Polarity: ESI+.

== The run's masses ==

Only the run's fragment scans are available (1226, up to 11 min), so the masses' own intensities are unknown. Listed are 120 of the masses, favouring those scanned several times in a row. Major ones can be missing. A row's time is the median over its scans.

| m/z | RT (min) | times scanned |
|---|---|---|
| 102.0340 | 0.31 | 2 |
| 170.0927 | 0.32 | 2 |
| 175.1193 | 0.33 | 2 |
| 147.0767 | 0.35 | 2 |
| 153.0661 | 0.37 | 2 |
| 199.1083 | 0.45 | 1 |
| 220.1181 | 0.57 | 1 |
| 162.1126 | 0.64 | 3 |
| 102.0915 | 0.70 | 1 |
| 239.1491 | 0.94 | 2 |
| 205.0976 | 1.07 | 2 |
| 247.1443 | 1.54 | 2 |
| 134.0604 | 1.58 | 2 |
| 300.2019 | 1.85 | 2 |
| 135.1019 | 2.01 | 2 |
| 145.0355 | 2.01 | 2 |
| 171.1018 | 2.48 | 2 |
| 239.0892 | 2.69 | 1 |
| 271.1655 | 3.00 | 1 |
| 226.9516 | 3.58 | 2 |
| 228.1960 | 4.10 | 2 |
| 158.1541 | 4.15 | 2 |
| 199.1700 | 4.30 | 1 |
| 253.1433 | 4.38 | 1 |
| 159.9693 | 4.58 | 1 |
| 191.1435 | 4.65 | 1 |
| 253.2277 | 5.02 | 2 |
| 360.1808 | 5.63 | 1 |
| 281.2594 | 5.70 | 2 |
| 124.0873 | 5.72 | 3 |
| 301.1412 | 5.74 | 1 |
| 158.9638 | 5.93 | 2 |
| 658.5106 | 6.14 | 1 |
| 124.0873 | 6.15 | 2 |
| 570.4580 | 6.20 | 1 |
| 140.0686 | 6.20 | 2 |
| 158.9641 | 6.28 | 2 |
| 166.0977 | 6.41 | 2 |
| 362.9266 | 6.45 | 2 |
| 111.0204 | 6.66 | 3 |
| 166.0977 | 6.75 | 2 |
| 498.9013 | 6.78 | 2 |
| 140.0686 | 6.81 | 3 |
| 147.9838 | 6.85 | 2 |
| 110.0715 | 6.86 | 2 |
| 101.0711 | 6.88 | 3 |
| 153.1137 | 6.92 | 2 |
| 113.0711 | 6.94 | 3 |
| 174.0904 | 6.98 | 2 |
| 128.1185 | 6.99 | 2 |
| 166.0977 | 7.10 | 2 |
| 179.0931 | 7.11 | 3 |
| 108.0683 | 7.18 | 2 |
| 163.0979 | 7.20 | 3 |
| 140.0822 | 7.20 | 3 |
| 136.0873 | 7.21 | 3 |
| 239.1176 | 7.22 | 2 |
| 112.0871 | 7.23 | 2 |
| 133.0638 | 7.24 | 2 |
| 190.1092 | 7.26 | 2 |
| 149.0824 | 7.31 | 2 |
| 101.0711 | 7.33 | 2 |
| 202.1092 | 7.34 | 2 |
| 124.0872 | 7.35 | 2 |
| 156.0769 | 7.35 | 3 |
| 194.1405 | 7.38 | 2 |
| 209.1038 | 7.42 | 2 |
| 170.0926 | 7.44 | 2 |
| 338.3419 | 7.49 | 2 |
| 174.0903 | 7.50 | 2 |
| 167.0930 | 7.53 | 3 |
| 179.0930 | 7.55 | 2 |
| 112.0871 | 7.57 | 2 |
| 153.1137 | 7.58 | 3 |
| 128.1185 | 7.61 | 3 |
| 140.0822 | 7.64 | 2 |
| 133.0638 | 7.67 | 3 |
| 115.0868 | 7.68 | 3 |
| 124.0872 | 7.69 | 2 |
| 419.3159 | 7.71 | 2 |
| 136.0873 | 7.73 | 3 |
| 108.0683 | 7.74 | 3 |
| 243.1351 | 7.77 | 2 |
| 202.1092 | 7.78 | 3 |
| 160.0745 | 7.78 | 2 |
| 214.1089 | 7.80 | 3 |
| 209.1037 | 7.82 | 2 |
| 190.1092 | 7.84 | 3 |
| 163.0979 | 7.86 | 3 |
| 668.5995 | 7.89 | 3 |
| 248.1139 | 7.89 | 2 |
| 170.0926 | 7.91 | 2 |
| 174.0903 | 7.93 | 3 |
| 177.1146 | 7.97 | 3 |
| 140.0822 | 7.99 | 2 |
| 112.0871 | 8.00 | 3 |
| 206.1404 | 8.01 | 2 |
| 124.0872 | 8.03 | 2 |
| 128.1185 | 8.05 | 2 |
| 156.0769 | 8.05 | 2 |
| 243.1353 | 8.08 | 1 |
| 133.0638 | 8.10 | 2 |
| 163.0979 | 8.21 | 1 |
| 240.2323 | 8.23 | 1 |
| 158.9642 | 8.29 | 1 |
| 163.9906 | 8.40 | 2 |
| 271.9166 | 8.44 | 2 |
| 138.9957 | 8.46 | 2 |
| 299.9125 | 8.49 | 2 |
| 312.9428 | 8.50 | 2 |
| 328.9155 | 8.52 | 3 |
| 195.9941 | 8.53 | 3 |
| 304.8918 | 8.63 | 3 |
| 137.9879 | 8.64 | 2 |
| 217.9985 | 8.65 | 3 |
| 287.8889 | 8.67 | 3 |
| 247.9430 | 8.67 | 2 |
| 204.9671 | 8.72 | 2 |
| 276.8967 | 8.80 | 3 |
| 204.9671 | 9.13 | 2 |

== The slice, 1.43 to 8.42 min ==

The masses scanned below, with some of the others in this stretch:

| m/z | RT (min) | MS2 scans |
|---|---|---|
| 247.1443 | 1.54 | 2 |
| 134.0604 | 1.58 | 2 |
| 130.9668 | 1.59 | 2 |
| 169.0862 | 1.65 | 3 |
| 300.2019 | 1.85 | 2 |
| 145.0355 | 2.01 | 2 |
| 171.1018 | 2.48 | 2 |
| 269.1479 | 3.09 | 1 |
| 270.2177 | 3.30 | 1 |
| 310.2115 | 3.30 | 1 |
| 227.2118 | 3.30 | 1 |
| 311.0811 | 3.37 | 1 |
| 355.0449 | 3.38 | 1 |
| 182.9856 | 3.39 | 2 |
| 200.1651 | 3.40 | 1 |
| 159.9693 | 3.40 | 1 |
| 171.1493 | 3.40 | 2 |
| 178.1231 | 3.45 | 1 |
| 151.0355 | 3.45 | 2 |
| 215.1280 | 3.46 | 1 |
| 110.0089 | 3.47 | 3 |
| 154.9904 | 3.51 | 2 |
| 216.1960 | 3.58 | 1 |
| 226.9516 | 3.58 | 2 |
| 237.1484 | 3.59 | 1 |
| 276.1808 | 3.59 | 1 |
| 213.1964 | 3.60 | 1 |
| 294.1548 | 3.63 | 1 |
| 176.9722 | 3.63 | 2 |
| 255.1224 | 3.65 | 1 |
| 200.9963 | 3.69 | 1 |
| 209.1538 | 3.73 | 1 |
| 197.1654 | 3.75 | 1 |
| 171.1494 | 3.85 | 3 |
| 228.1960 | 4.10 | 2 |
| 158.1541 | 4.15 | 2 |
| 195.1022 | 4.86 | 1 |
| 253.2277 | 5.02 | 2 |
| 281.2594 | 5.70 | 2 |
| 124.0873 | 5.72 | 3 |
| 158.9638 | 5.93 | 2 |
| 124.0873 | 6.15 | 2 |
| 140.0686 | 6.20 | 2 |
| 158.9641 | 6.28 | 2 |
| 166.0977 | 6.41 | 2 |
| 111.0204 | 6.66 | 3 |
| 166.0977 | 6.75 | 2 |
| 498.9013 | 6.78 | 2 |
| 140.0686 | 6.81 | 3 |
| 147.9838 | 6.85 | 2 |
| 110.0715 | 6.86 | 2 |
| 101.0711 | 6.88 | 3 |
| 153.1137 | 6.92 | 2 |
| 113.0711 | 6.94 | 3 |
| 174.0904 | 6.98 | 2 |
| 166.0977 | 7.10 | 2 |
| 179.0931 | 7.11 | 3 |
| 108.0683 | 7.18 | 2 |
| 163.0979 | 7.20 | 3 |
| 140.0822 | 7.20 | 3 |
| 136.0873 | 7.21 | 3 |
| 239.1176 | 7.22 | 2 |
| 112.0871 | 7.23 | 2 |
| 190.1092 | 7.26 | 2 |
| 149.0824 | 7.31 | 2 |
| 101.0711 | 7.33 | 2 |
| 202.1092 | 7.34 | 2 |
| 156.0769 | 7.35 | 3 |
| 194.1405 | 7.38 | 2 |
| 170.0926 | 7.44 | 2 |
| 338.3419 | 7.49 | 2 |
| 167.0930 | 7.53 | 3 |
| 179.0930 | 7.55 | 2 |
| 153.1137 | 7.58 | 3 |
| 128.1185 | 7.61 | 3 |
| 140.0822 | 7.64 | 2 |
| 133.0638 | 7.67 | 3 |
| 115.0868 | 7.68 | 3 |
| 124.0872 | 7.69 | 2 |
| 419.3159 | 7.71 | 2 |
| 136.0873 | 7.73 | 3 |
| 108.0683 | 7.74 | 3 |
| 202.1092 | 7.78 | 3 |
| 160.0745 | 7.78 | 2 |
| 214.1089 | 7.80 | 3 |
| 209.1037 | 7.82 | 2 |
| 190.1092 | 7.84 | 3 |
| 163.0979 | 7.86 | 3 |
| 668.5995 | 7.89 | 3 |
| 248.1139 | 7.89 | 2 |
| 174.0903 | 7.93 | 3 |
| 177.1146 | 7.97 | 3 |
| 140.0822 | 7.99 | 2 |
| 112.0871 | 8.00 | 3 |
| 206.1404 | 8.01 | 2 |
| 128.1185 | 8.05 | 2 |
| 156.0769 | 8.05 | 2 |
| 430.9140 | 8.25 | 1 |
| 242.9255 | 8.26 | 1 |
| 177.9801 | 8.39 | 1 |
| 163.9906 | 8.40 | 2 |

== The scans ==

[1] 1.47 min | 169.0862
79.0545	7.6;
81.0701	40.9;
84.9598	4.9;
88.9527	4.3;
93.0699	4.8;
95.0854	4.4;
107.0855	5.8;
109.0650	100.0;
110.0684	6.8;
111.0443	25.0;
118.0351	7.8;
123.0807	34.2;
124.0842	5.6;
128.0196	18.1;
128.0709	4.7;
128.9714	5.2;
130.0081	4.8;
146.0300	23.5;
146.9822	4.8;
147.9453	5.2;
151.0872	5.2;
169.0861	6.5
C9H13O3+; most likely C9H12O3 as [M+H]+. No structure assigned. Estimated probability 0.79.
Possible structures for C9H12O3 [M+H]+ (probability):
  3-methyl-2-(3-oxobutyl)-2H-furan-5-one, CC(=O)CCC1OC(=O)C=C1C: 0.13
  3,5-dimethyl-5-(2-oxopropyl)furan-2-one, CC(=O)CC1(C)C=C(C)C(=O)O1: 0.05
  CC(=O)CCC1=C(C)COC1=O (in silico): 0.04
  something else: 0.78
Peak assignments:
  m/z 169.0861 C9H13O3+ (precursor)
  m/z 123.0807 C8H11O+ loss of CH2O2
  m/z 111.0443 C6H7O2+ loss of C3H6O
  m/z 109.0650 C7H9O+ loss of C2H4O2
  m/z 107.0855 C8H11+ loss of CH2O3
  m/z 95.0854 C7H11+ loss of C2H2O3
  m/z 93.0699 C7H9+ loss of C2H4O3
  m/z 81.0701 C6H9+ loss of C3H4O3
  m/z 79.0545 C6H7+ loss of C3H6O3

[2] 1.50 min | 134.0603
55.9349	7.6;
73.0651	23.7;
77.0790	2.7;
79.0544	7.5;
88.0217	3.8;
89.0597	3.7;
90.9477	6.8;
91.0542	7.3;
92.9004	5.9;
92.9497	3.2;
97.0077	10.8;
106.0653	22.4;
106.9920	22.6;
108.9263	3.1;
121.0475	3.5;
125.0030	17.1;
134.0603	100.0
Best ion formula, uncertain: C8H8NO+.

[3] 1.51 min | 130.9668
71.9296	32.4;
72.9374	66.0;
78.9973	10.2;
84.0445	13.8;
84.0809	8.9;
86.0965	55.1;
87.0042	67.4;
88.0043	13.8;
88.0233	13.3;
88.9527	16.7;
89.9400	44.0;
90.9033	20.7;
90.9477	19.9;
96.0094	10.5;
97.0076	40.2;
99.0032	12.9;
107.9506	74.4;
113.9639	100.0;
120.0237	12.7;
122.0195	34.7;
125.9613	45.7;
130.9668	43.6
Likely iron adduct ion: FeC2H5NO2+. Estimated probability 0.97.

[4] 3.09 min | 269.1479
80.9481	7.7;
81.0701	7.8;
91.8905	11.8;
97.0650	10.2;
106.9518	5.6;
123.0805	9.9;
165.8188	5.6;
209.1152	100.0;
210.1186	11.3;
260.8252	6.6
By mass alone: 123.0805 C8H11O+, 97.0650 C6H9O+, 81.0701 C6H9+. Formula: undetermined. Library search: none.

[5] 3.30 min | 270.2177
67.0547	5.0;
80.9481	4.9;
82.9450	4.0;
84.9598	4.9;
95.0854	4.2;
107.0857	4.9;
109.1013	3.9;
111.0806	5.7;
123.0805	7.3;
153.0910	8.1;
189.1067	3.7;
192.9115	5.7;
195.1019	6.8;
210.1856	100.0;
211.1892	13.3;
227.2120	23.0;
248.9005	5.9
C14H28N3O2+; most likely C14H27N3O2 as [M+H]+. No structure assigned. Estimated probability 0.86.
Peak assignments:
  m/z 227.2120 C13H27N2O+ loss of HNCO
  m/z 210.1856 C13H24NO+ loss of CH4N2O
  m/z 153.0910 C9H13O2+ loss of C5H15N3
  m/z 123.0805 C8H11O+ loss of C6H17N3O
  m/z 111.0806 C7H11O+ loss of C7H17N3O
  m/z 107.0857 C8H11+ loss of C6H17N3O2
  m/z 95.0854 C7H11+ loss of C7H17N3O2
  m/z 67.0547 C5H7+

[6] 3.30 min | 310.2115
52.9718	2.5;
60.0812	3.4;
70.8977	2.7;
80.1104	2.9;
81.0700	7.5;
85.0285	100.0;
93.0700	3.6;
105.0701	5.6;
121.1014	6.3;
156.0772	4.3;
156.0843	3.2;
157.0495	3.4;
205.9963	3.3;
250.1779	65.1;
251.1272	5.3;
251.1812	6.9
By mass alone: 121.1014 C9H13+, 105.0701 C8H9+, 85.0285 C4H5O2+, 81.0700 C6H9+. Often a marker: 85.0285 (the acylcarnitine marker); isomers are possible. Formula: undetermined. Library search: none.

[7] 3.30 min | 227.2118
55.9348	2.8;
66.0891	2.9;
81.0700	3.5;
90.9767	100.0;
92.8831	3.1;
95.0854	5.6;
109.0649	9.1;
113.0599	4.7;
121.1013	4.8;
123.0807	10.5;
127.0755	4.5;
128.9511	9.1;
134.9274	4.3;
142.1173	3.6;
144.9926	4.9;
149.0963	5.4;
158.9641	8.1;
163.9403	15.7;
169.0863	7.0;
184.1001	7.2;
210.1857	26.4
Best ion formula, uncertain: C13H27N2O+. The call may need more than this one scan. Some main peaks are unassigned, so the spectrum may be mixed.

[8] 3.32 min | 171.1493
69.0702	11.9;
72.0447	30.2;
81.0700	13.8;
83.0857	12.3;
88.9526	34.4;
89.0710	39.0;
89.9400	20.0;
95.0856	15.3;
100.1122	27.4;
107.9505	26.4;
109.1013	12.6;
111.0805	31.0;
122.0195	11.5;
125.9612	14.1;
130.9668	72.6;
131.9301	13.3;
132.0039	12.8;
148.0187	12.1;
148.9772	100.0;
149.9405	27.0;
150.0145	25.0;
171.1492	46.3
Best ion formula, uncertain: C9H19N2O+. Some main peaks are unassigned, so the spectrum may be mixed.

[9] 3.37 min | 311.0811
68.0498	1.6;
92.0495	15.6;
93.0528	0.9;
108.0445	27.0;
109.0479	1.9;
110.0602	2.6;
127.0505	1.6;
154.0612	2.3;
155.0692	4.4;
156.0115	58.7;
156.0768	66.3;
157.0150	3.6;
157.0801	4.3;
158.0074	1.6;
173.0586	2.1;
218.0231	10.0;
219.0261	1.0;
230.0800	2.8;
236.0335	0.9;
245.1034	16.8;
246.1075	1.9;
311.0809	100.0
Putatively Sulfadimethoxine (C12H14N4O4S, [M+H]+): O=S(=O)(Nc1cc(OC)nc(OC)n1)c1ccc(N)cc1 A positional isomer or stereoisomer could give the same spectrum.
Peak assignments:
  m/z 311.0809 C12H15N4O4S+ (precursor)
  m/z 245.1034 C12H13N4O2+ loss of H2O2S
  m/z 218.0231 C6H8N3O4S+ (piece *S(=O)(=O)Nc1cc(OC)nc(OC)n1)
  m/z 156.0768 C6H10N3O2+ (piece *Nc1cc(OC)nc(OC)n1)
  m/z 156.0115 C6H6NO2S+ (piece *S(=O)(=O)c1ccc(N)cc1)
  m/z 154.0612 C6H8N3O2+ (piece *Nc1cc(OC)nc(OC)n1)
  m/z 127.0505 C5H7N2O2+ loss of C7H8N2O2S
  m/z 110.0602 C6H8NO+
  m/z 108.0445 C6H6NO+
  m/z 92.0495 C6H6N+ (piece *c1ccc(N)cc1)

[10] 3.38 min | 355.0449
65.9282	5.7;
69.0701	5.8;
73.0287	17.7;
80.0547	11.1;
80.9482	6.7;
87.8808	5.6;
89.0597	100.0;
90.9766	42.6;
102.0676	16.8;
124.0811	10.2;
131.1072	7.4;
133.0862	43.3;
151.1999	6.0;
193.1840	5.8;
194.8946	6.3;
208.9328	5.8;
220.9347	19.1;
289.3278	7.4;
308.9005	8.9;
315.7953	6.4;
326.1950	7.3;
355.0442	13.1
Comes out with scan 9, and the two masses fit one molecule, C12H14N4O4S, as [M+H]+ there and [M+2Na-H]+ here. From this scan alone: Best ion formula, uncertain: C13H16N4O2PS2+. This scan alone may not settle the call.

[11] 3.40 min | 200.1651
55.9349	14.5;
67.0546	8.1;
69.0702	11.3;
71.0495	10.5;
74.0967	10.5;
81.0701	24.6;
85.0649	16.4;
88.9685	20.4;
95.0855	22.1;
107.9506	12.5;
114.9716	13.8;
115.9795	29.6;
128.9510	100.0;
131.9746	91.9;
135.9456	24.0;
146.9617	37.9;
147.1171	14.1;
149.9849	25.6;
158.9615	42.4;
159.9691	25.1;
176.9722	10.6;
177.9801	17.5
C11H22NO2+; most likely C11H18O2 as [M+NH4]+. No structure assigned. Some main peaks are unassigned, so the spectrum may be mixed.

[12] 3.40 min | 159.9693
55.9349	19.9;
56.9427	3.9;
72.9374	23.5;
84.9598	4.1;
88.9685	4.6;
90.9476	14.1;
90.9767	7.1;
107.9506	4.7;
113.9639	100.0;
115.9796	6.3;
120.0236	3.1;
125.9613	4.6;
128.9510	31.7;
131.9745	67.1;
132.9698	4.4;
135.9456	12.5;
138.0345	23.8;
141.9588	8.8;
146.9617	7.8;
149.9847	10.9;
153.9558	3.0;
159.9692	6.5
Likely inorganic or metal-containing ion. Estimated probability 0.80.

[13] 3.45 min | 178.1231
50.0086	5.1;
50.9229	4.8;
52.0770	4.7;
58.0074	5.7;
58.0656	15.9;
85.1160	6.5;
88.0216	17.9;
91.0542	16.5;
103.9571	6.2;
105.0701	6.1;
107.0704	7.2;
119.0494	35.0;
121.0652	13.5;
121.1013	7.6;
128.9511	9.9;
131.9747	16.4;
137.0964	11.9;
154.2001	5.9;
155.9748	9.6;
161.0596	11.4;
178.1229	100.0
Best ion formula, uncertain: C11H16NO+.

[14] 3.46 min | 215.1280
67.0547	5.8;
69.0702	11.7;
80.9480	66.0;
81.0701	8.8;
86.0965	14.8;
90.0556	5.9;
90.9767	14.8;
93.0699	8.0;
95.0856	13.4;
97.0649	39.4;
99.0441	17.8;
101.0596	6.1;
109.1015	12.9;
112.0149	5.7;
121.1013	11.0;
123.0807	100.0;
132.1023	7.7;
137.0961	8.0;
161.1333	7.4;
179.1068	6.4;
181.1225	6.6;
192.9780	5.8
Neutral losses: C6H10O4 to 69.0702. By mass alone: 161.1333 C12H17+, 137.0961 C9H13O+, 123.0807 C8H11O+, 121.1013 C9H13+, 109.1015 C8H13+, 101.0596 C5H9O2+, 99.0441 C5H7O2+, 97.0649 C6H9O+, 95.0856 C7H11+, 93.0699 C7H9+, 86.0965 C5H12N+, 81.0701 C6H9+, 69.0702 C5H9+, 67.0547 C5H7+. Formula: undetermined. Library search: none.

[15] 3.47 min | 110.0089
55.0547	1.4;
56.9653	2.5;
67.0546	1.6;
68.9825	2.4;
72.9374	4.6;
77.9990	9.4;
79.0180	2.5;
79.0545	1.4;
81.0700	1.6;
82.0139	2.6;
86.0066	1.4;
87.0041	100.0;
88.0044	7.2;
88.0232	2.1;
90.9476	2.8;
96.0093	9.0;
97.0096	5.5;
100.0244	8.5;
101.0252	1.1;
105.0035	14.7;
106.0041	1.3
Likely magnesium adduct ion: MgC3H4NO2+. Estimated probability 0.94.

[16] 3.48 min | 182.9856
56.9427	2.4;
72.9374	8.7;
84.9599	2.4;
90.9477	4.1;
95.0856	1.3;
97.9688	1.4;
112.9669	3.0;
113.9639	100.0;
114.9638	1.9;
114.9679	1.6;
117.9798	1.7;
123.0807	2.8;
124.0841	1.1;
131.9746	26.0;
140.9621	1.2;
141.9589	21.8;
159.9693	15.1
Likely inorganic or metal-containing ion. Estimated probability 0.80.

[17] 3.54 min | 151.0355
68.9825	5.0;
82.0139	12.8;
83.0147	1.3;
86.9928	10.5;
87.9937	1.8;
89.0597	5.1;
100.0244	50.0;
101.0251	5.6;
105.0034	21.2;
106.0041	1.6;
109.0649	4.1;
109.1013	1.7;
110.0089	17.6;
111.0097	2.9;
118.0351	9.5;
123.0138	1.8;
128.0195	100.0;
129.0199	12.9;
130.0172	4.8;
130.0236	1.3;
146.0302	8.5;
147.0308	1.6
Likely magnesium adduct ion: MgC5H7N2O2+. Estimated probability 0.79.

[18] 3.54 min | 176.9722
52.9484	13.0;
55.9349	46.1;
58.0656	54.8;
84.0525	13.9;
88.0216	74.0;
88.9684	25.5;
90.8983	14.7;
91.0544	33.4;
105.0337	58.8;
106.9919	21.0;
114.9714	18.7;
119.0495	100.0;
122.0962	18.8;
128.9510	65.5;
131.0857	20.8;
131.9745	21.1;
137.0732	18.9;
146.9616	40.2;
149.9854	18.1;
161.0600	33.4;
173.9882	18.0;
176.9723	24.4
Likely iron adduct ion: FeC3H7NO4+. This scan alone may not settle the call. Estimated probability 0.93.

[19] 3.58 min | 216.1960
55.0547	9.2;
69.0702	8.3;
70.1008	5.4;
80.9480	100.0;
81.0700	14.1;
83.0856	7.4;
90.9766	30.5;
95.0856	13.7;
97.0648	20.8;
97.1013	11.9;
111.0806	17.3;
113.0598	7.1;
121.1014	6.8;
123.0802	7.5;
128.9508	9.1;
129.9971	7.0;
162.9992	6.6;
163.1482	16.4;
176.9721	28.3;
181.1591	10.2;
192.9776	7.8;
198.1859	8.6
The ion is C12H26NO2+. Some main peaks are unassigned, so the spectrum may be mixed.

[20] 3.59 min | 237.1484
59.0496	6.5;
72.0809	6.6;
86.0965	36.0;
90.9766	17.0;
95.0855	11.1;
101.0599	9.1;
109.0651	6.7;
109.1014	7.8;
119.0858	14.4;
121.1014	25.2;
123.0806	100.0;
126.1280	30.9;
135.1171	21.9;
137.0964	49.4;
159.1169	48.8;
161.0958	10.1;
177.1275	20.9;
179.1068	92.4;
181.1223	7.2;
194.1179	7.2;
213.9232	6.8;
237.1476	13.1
Neutral losses: C2H4O2 to 177.1275. By mass alone: 159.1169 C12H15+, 137.0964 C9H13O+, 135.1171 C10H15+, 126.1280 C8H16N+, 123.0806 C8H11O+, 121.1014 C9H13+, 119.0858 C9H11+, 109.1014 C8H13+, 109.0651 C7H9O+, 101.0599 C5H9O2+, 95.0855 C7H11+, 86.0965 C5H12N+, 72.0809 C4H10N+, 59.0496 C3H7O+. Often a marker: 86.0965 (leucine or isoleucine immonium); isomers are possible. Formula: undetermined. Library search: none.

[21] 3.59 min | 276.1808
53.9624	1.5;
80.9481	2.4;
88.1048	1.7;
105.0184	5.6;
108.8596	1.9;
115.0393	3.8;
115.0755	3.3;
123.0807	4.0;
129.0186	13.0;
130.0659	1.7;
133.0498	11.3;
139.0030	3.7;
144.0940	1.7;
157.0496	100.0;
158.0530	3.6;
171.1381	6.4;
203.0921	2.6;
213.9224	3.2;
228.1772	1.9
Best ion formula, uncertain: C13H26NO5+. This scan alone may not settle the call. Some main peaks are unassigned, so the spectrum may be mixed.

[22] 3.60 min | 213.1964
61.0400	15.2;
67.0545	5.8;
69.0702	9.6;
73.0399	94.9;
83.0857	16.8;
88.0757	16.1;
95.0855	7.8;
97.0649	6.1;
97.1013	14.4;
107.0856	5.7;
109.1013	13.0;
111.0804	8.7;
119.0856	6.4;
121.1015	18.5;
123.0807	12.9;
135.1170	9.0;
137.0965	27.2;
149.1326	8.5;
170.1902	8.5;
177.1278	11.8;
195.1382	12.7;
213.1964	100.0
C12H25N2O+; most likely C12H24N2O as [M+H]+. No structure assigned. Estimated probability 0.84.
Peak assignments:
  m/z 213.1964 C12H25N2O+ (precursor)
  m/z 170.1902 C11H24N+ loss of HNCO
  m/z 149.1326 C11H17+
  m/z 135.1170 C10H15+
  m/z 121.1015 C9H13+
  m/z 111.0804 C7H11O+ loss of C5H14N2
  m/z 109.1013 C8H13+ loss of C4H12N2O
  m/z 107.0856 C8H11+
  m/z 97.1013 C7H13+ loss of C5H12N2O
  m/z 97.0649 C6H9O+ loss of C6H16N2
  m/z 95.0855 C7H11+ loss of C5H14N2O
  m/z 88.0757 C4H10NO+ loss of C8H15N
  m/z 83.0857 C6H11+ loss of C6H14N2O
  m/z 73.0399 C2H5N2O+ loss of C10H20
  m/z 69.0702 C5H9+ loss of C7H16N2O
  m/z 67.0545 C5H7+ loss of C7H18N2O

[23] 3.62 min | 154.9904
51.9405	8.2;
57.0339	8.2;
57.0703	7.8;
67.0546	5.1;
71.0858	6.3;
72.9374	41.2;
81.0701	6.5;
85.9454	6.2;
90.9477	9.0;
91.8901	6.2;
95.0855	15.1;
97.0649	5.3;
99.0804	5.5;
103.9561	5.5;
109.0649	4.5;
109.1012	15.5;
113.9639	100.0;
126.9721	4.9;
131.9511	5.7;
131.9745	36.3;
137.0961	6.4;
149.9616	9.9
Likely iron adduct ion: FeC4H7N2O+. Estimated probability 0.94.

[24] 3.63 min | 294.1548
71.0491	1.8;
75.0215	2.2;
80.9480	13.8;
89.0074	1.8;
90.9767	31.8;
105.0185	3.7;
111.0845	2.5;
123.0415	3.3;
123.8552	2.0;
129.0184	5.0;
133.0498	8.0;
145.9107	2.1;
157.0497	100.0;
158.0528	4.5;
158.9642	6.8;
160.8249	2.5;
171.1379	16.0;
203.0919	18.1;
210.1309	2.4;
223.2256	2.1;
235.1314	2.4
[M+NH4]+ of C12H20O7, probably Triethyl citrate, CCOC(=O)CC(O)(CC(=O)OCC)C(=O)OCC. Estimated probability 0.88.
Possible structures for C12H20O7 [M+NH4]+ (probability):
  Triethyl citrate, CCOC(=O)CC(O)(CC(=O)OCC)C(=O)OCC: 0.88
  something else: 0.12
Peak assignments:
  m/z 203.0919 C9H15O5+ loss of C3H9NO2
  m/z 171.1379 C10H19O2+ loss of C2H5NO5
  m/z 157.0497 C7H9O4+
  m/z 133.0498 C5H9O4+ loss of C7H15NO3
  m/z 129.0184 C5H5O4+

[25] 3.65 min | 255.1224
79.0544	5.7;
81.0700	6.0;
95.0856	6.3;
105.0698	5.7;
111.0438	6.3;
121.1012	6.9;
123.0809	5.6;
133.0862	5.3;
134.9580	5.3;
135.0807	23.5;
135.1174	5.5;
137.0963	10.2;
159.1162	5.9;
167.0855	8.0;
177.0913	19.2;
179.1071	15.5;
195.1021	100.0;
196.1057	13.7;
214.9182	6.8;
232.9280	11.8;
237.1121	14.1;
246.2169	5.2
C13H19O5+; most likely C13H18O5 as [M+H]+. No structure assigned. Estimated probability 0.80.
Possible structures for C13H18O5 [M+H]+ (probability):
  CC12OOC(O1)C1OC2(C)C2CCCCC1C2=O: 0.06
  CC12CCC3CCCC4CC(=O)OC(O1)C34OO2: 0.06
  3,4-dimethyl-5-carboxyethyl-2-furanbutanoic acid, Cc1c(CCCC(=O)O)oc(CCC(=O)O)c1C: 0.06
  CC1CCC2CC(=O)OC3OC4CCC1C23OO4: 0.04
  something else: 0.78
Peak assignments:
  m/z 237.1121 C13H17O4+ loss of H2O
  m/z 195.1021 C11H15O3+ loss of C2H4O2
  m/z 179.1071 C11H15O2+ loss of C2H4O3
  m/z 177.0913 C11H13O2+ loss of C2H6O3
  m/z 159.1162 C12H15+ loss of CH4O5
  m/z 137.0963 C9H13O+ loss of C4H6O4
  m/z 135.1174 C10H15+ loss of C3H4O5
  m/z 135.0807 C9H11O+ loss of C4H8O4
  m/z 133.0862 C6H13O3+ loss of C7H6O2
  m/z 123.0809 C8H11O+ loss of C5H8O4
  m/z 121.1012 C9H13+ loss of C4H6O5
  m/z 111.0438 C6H7O2+ loss of C7H12O3
  m/z 105.0698 C8H9+ loss of C5H10O5
  m/z 95.0856 C7H11+ loss of C6H8O5
  m/z 81.0700 C6H9+ loss of C7H10O5
  m/z 79.0544 C6H7+ loss of C7H12O5

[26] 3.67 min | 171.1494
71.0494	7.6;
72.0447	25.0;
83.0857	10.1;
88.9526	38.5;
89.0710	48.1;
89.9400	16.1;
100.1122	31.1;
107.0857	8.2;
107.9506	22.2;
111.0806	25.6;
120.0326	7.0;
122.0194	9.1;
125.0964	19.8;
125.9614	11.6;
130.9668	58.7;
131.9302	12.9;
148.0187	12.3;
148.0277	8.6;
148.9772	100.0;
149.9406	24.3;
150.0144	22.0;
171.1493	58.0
Best ion formula, uncertain: C9H19N2O+. Some main peaks are unassigned, so the spectrum may be mixed.

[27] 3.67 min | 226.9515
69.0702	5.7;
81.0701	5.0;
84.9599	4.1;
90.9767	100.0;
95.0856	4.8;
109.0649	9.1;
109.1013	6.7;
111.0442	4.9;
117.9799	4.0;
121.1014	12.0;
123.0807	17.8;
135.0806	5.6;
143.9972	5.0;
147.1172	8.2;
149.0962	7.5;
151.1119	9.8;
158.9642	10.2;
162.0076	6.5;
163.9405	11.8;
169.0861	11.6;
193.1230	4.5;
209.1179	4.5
Likely salt cluster ion. This scan alone may not settle the call. Estimated probability 0.95.

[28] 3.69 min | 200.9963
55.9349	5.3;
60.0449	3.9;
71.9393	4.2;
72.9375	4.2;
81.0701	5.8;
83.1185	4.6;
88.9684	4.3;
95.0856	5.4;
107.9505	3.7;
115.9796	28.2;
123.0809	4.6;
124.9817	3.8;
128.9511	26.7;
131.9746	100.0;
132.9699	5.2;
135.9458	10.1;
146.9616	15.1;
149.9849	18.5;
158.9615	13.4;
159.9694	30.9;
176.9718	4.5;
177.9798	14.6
Likely inorganic or metal-containing ion. Estimated probability 0.80.

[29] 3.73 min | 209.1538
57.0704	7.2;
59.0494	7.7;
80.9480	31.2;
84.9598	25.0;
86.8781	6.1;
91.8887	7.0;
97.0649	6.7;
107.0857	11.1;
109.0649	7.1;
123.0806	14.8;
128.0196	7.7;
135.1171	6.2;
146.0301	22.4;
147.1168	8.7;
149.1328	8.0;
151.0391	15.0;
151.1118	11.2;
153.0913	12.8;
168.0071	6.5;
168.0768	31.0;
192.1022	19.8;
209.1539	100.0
Best ion formula, uncertain: C13H21O2+.

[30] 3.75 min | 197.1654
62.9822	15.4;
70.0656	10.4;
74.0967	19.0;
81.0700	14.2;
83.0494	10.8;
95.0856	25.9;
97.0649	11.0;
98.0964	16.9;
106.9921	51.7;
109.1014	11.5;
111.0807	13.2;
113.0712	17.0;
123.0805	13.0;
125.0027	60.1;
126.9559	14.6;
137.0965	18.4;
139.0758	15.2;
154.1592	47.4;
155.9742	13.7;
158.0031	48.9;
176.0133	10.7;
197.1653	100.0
Best ion formula, uncertain: C11H21N2O+. The call may need more than this one scan.

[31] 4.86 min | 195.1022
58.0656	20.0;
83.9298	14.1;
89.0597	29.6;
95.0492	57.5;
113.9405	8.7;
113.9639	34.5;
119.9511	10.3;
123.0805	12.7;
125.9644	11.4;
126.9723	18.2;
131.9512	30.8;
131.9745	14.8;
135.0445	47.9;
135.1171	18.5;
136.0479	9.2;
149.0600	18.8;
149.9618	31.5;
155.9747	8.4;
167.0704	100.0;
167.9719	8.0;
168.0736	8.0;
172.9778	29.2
C11H15O3+; most likely C11H14O3 as [M+H]+. No structure assigned. Estimated probability 0.76.
Peak assignments:
  m/z 167.0704 C9H11O3+ loss of C2H4
  m/z 149.0600 C9H9O2+ loss of C2H6O
  m/z 135.0445 C8H7O2+ loss of C3H8O
  m/z 123.0805 C8H11O+ loss of C3H4O2
  m/z 95.0492 C6H7O+ loss of C5H8O2

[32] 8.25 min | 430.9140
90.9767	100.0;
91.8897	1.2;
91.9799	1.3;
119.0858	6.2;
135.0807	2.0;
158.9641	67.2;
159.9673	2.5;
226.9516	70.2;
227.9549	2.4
Likely salt cluster ion. Estimated probability 0.84.

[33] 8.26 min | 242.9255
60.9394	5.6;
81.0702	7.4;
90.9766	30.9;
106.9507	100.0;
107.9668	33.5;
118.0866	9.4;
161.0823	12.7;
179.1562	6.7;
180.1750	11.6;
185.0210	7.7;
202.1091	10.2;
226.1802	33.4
Likely salt cluster ion: C3HO4F3Na2K+. Estimated probability 0.96.

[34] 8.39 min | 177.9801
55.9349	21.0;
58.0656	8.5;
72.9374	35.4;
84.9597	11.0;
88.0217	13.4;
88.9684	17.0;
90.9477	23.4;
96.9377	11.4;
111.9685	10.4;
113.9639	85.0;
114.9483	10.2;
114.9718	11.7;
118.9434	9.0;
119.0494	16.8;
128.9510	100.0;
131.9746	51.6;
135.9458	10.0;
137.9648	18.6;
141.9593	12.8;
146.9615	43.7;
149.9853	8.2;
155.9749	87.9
Likely inorganic or metal-containing ion. Estimated probability 0.80.

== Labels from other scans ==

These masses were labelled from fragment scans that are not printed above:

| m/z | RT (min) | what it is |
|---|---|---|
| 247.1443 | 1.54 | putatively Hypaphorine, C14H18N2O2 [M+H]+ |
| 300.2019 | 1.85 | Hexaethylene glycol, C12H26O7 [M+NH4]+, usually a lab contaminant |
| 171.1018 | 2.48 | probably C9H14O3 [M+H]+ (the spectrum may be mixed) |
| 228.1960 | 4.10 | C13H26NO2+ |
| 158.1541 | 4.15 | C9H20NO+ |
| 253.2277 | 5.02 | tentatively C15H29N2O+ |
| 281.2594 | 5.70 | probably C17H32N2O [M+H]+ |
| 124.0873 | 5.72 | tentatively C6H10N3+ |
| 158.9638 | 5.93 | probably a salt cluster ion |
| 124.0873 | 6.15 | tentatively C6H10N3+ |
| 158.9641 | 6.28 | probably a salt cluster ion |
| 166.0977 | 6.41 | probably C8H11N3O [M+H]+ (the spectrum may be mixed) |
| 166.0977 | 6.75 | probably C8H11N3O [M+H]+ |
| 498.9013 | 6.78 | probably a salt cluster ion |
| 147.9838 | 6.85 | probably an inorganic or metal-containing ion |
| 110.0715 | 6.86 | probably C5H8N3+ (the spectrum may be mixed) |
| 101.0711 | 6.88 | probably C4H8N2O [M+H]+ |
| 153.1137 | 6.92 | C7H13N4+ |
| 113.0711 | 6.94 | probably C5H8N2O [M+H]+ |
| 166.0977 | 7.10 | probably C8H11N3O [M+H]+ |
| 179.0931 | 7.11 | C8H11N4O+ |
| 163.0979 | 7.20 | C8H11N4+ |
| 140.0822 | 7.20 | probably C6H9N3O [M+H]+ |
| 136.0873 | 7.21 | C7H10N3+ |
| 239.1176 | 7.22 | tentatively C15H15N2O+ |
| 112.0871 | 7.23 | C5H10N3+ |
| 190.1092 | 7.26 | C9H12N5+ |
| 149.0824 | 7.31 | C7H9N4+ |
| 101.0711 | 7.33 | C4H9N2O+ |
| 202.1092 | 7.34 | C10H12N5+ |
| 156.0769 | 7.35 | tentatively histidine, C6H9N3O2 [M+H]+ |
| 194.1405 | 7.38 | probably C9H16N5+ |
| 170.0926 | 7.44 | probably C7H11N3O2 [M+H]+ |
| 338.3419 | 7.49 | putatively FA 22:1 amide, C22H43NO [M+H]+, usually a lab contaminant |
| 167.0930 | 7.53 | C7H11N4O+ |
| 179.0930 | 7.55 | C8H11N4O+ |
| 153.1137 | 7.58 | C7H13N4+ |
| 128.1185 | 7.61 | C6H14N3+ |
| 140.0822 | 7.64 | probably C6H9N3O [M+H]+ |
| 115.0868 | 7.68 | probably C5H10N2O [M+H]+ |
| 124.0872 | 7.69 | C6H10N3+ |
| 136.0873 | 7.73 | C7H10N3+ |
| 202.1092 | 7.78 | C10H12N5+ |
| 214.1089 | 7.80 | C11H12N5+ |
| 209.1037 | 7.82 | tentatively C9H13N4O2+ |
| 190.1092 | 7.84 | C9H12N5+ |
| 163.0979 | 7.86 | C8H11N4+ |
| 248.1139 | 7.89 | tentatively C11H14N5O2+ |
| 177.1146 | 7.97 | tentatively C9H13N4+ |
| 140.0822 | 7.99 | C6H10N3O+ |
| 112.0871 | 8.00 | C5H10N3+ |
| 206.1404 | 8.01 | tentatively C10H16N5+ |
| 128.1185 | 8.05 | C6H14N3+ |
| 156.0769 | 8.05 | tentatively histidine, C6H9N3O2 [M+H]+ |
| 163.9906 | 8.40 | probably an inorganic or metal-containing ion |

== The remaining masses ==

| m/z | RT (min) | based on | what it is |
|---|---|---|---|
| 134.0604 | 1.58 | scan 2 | tentatively C8H8NO+ |
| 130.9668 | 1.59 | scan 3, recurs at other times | probably an iron adduct ion (perhaps background, or a peak's tail) |
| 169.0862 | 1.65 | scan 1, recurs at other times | probably C9H12O3 [M+H]+ (perhaps background, or a peak's tail) |
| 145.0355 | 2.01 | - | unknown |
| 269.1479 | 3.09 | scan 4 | unknown |
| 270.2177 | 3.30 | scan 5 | probably C14H27N3O2 [M+H]+ |
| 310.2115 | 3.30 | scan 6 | unknown |
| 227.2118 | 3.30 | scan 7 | tentatively C13H27N2O+ (the spectrum may be mixed) |
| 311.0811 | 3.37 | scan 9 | putatively Sulfadimethoxine, C12H14N4O4S [M+H]+, often an added standard |
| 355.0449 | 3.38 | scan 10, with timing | tentatively C13H16N4O2PS2+, though it may just be [M+2Na-H]+ of the molecule that gives 311.0811 (putatively Sulfadimethoxine), often an added standard |
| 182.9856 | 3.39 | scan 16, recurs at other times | probably an inorganic or metal-containing ion (perhaps background, or a peak's tail) |
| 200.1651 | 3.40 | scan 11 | probably C11H18O2 [M+NH4]+ (the spectrum may be mixed) |
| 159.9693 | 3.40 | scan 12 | probably an inorganic or metal-containing ion |
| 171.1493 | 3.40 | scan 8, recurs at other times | tentatively C9H19N2O+ (the spectrum may be mixed) (perhaps background, or a peak's tail) |
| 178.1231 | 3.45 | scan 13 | tentatively C11H16NO+ |
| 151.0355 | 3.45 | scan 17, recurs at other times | probably a magnesium adduct ion (perhaps background, or a peak's tail) |
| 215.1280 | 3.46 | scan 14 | unknown |
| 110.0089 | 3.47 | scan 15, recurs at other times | probably a magnesium adduct ion (perhaps background, or a peak's tail) |
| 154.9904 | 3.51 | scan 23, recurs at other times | probably an iron adduct ion (perhaps background, or a peak's tail) |
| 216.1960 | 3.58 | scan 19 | probably C12H26NO2+ (the spectrum may be mixed) |
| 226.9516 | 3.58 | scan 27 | probably a salt cluster ion |
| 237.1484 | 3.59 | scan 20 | unknown |
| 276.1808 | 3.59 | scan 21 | tentatively C13H26NO5+ (the spectrum may be mixed) |
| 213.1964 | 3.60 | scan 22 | probably C12H24N2O [M+H]+ |
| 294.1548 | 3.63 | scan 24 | likely Triethyl citrate, C12H20O7 [M+NH4]+, usually a lab contaminant |
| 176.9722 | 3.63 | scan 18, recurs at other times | probably an iron adduct ion (perhaps background, or a peak's tail) |
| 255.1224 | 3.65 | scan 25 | probably C13H18O5 [M+H]+ |
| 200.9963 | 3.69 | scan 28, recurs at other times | probably an inorganic or metal-containing ion (perhaps background, or a peak's tail) |
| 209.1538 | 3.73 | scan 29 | tentatively C13H21O2+ |
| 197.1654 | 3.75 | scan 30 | tentatively C11H21N2O+ |
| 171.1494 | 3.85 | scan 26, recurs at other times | tentatively C9H19N2O+ (the spectrum may be mixed) (perhaps background, or a peak's tail) |
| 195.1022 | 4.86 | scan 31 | probably C11H14O3 [M+H]+ |
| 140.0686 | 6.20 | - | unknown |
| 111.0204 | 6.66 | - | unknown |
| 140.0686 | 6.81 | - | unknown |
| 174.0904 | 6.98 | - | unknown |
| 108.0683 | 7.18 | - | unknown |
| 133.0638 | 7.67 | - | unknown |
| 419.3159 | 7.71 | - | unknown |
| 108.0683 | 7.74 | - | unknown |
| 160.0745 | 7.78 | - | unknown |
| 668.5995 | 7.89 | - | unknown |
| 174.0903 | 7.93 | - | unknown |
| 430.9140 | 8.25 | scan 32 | probably a salt cluster ion |
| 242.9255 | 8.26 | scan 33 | probably a salt cluster ion |
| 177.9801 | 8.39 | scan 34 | probably an inorganic or metal-containing ion |